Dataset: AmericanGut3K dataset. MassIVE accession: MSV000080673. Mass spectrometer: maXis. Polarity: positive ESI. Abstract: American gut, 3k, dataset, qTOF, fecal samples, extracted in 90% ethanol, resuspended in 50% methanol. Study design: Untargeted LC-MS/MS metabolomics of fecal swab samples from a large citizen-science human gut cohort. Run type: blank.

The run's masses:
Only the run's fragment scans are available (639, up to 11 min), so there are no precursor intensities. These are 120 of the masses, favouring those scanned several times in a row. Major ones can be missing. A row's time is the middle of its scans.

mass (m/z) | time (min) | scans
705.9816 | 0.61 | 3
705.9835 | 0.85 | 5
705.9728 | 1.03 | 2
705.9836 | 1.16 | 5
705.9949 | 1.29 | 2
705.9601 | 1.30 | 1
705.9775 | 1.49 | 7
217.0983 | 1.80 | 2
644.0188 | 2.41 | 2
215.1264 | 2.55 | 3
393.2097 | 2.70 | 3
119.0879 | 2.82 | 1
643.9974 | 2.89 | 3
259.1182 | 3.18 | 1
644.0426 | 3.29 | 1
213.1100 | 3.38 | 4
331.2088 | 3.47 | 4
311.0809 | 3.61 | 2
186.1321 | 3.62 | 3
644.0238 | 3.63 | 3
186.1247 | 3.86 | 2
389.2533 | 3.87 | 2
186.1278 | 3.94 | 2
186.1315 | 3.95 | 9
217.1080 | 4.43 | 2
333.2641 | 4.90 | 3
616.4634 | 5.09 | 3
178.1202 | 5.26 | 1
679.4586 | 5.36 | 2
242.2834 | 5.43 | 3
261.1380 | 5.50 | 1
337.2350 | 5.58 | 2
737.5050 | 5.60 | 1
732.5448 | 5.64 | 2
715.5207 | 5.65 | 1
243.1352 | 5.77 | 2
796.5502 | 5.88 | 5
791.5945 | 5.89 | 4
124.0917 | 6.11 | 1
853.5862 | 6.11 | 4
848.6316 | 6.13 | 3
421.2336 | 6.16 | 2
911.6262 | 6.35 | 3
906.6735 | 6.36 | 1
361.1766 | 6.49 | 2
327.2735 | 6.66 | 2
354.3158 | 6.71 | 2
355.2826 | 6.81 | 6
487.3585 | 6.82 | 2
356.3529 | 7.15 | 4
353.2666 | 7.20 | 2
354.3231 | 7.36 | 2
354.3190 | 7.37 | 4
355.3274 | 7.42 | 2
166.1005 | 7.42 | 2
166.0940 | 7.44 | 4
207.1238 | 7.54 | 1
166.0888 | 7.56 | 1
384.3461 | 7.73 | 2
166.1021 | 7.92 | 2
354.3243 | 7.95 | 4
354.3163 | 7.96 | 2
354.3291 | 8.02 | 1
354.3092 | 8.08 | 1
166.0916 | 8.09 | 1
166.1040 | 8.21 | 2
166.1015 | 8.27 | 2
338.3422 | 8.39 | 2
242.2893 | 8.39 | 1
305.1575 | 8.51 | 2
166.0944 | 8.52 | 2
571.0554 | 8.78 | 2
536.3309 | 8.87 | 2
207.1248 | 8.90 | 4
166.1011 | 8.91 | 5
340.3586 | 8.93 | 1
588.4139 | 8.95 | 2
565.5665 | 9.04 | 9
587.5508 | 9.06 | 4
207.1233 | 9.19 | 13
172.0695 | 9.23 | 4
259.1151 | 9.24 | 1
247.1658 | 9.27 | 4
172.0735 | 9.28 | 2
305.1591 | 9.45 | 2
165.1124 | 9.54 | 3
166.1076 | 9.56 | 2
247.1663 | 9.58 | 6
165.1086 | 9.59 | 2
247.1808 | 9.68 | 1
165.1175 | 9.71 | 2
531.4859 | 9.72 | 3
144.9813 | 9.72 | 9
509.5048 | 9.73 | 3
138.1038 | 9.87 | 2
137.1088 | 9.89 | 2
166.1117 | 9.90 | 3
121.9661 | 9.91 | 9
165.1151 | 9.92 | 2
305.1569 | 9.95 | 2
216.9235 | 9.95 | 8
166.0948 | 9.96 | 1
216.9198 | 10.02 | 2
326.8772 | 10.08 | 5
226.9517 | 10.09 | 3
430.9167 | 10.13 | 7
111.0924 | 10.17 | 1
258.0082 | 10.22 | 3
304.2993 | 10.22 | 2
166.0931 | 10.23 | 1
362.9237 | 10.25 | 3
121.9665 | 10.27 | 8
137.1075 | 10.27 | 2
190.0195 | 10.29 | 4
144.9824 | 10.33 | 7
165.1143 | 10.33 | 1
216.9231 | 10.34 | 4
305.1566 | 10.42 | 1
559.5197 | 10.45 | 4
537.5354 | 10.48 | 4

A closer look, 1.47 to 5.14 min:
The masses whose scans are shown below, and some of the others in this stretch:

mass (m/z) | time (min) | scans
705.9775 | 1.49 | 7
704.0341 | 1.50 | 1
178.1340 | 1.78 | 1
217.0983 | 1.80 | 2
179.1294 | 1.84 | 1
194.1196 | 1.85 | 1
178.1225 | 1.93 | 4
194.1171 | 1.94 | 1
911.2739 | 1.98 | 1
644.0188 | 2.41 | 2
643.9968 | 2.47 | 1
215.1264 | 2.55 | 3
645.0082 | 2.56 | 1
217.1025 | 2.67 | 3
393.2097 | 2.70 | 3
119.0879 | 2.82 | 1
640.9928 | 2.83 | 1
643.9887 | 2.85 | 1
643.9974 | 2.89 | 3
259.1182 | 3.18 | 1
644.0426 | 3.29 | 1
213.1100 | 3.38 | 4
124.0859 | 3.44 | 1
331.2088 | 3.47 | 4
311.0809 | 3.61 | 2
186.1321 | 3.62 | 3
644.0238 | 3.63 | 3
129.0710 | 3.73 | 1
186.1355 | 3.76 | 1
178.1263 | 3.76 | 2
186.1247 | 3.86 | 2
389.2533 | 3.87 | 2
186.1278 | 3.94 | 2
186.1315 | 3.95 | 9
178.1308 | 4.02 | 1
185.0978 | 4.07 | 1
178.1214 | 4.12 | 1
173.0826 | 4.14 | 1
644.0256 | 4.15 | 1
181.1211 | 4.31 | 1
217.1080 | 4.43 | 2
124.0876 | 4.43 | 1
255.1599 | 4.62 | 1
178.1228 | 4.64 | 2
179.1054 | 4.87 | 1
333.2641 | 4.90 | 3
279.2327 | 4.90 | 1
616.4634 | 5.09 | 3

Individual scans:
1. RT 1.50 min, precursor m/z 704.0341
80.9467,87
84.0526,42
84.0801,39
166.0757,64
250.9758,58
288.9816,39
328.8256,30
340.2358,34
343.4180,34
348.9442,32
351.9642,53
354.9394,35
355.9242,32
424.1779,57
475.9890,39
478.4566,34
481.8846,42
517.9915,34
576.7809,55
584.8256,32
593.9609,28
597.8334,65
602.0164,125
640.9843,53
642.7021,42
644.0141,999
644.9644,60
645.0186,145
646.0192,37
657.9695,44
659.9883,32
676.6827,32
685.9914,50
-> Tentative composition C25H23BrN9O7S2+. (p = 0.68).
Peak assignments:
  80.9467 HOS2+
  644.0141 C23H19BrN9O5S2+

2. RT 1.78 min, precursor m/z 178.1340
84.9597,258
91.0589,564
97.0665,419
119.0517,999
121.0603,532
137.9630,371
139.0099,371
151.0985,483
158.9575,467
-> Tentative composition C10H16N3+. A better scan would help confirm this.

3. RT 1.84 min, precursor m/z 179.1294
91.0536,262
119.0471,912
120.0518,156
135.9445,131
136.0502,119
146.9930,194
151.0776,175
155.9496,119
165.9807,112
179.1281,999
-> Formula candidates: C9H15N4+ 0.10.

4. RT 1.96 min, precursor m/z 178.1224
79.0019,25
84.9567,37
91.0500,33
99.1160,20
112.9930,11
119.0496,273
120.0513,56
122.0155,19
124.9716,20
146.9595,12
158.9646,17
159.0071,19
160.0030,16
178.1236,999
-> The ion is C11H16NO+. A better scan would help confirm this. (p = 0.98).
Peak assignments:
  119.0496 C8H7O+
  178.1236 C11H16NO+ (precursor)

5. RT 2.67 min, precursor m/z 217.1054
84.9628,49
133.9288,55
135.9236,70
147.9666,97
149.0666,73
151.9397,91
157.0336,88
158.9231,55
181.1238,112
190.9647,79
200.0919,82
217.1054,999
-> Tentative composition C9H14N4NaO+. A better scan would help confirm this.

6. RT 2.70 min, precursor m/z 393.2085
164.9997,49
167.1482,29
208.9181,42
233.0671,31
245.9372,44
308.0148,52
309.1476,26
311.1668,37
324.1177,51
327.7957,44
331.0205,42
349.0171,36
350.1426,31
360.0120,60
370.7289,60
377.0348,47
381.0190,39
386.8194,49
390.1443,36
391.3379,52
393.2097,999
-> Tentative composition C16H34NaO9+. This ion alone may not settle the call.

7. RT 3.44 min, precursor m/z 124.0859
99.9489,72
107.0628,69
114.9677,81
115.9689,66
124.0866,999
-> Tentative composition C6H10N3+. Possibly formed in the source.

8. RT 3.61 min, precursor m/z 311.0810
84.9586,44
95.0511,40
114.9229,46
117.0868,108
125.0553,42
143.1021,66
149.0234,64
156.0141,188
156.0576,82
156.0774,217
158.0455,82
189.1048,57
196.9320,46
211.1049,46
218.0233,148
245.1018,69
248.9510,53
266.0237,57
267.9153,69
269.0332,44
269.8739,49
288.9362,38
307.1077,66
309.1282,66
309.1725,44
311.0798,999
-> Tentatively Sulfadimethoxine, COc1cc(NS(=O)(=O)c2ccc(N)cc2)nc(OC)n1 (C12H14N4O4S, [M+H]+).

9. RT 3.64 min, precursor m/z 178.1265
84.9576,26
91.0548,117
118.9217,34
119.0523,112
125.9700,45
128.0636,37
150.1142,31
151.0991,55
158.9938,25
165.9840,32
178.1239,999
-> Neutral losses: C3H9N to 119.0523.

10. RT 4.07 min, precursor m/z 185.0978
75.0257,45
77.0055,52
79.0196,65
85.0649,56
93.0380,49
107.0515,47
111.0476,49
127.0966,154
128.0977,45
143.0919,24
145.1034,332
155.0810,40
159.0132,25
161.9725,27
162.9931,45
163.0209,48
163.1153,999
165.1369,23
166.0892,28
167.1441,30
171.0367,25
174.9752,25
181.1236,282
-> Tentative composition C8H18NaOS+. This ion alone may not settle the call. Much of the strong signal is not assigned to this ion.

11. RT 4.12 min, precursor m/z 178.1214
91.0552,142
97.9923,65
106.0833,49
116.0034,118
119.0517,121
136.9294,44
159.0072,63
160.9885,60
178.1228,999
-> The ion is C11H16NO+. A better scan would help confirm this.

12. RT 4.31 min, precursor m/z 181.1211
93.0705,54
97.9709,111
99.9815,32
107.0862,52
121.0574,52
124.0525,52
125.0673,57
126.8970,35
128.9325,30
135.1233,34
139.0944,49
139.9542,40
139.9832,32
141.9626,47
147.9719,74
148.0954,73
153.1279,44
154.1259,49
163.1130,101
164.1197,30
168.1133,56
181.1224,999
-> The ion is C11H17O2+. A better scan would help confirm this.

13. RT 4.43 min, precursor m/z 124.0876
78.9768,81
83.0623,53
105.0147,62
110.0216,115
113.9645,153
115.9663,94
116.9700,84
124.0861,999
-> Tentative composition C6H10N3+. A better scan would help confirm this.

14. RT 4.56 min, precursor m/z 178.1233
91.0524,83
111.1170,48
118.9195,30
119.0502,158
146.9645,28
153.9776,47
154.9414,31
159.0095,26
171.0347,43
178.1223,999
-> Tentative composition C11H16NO+. A better scan would help confirm this.

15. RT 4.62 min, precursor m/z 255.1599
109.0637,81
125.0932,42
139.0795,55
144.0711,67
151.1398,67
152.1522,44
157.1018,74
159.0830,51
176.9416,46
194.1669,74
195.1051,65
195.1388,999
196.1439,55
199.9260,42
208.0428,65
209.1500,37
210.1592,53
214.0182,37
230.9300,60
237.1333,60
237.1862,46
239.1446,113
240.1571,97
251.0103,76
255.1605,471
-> The ion is C14H23O4+. A better scan would help confirm this.

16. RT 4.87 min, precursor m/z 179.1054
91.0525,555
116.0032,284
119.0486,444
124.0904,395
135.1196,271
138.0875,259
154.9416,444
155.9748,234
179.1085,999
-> Tentative composition C11H15O2+. A better scan would help confirm this.

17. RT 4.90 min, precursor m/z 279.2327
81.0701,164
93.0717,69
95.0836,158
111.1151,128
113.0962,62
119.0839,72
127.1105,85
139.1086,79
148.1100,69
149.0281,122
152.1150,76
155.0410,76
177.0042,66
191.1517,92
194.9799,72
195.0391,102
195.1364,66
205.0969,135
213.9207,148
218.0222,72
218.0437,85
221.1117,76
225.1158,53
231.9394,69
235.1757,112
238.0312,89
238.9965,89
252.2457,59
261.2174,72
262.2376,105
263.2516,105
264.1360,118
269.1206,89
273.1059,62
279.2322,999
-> Tentative composition C18H31O2+. Possibly formed in the source.

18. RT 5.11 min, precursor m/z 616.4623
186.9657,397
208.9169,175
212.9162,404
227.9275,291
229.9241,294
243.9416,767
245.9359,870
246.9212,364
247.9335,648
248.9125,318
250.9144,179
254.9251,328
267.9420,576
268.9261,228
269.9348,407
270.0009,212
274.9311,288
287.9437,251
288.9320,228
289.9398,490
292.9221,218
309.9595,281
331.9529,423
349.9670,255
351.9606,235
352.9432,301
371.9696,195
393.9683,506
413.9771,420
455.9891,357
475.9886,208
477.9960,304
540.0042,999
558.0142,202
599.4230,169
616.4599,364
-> Tentative composition C30H66NO11+. A better scan would help confirm this. Much of the strong signal is not assigned to this ion.

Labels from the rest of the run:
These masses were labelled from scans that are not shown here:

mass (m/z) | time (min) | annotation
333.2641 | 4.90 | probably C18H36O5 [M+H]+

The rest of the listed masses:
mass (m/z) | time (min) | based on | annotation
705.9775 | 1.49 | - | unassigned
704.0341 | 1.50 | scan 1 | tentatively C25H23BrN9O7S2+
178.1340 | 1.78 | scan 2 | tentatively C10H16N3+
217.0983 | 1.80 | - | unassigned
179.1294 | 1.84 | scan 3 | unassigned
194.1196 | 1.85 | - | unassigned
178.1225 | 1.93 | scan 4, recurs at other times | probably C11H16NO+ (perhaps background, or a peak's tail)
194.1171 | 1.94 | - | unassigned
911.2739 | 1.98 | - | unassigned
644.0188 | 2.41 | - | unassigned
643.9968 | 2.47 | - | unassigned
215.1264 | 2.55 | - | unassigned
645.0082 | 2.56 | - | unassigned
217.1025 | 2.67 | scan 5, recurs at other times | tentatively C9H14N4NaO+ (perhaps background, or a peak's tail)
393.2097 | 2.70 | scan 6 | tentatively C16H34NaO9+
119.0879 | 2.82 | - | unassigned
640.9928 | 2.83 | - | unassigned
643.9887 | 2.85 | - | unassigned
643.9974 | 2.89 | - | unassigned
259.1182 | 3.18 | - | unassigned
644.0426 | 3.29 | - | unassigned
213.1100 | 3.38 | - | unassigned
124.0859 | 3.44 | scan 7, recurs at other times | tentatively C6H10N3+ (perhaps background, or a peak's tail)
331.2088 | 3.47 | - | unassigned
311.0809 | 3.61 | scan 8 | tentatively Sulfadimethoxine, C12H14N4O4S [M+H]+, often an added standard
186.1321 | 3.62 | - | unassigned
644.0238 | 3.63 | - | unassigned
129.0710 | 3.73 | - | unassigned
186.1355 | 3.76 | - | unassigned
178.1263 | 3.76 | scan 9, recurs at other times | unassigned (perhaps background, or a peak's tail)
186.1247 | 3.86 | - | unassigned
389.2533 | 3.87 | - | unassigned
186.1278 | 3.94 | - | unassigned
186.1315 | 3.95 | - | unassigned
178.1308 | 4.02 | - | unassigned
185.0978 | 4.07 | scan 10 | tentatively C8H18NaOS+ (the spectrum may be mixed)
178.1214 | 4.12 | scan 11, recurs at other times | probably C11H16NO+ (perhaps background, or a peak's tail)
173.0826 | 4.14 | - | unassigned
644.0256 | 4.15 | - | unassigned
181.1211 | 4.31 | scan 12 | probably C11H17O2+
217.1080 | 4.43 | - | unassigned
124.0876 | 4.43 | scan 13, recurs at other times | tentatively C6H10N3+ (perhaps background, or a peak's tail)
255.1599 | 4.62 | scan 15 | probably C14H23O4+
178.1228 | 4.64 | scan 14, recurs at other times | tentatively C11H16NO+ (perhaps background, or a peak's tail)
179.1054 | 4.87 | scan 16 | tentatively C11H15O2+
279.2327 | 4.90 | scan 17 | tentatively C18H31O2+
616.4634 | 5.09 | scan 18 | tentatively C30H66NO11+ (the spectrum may be mixed)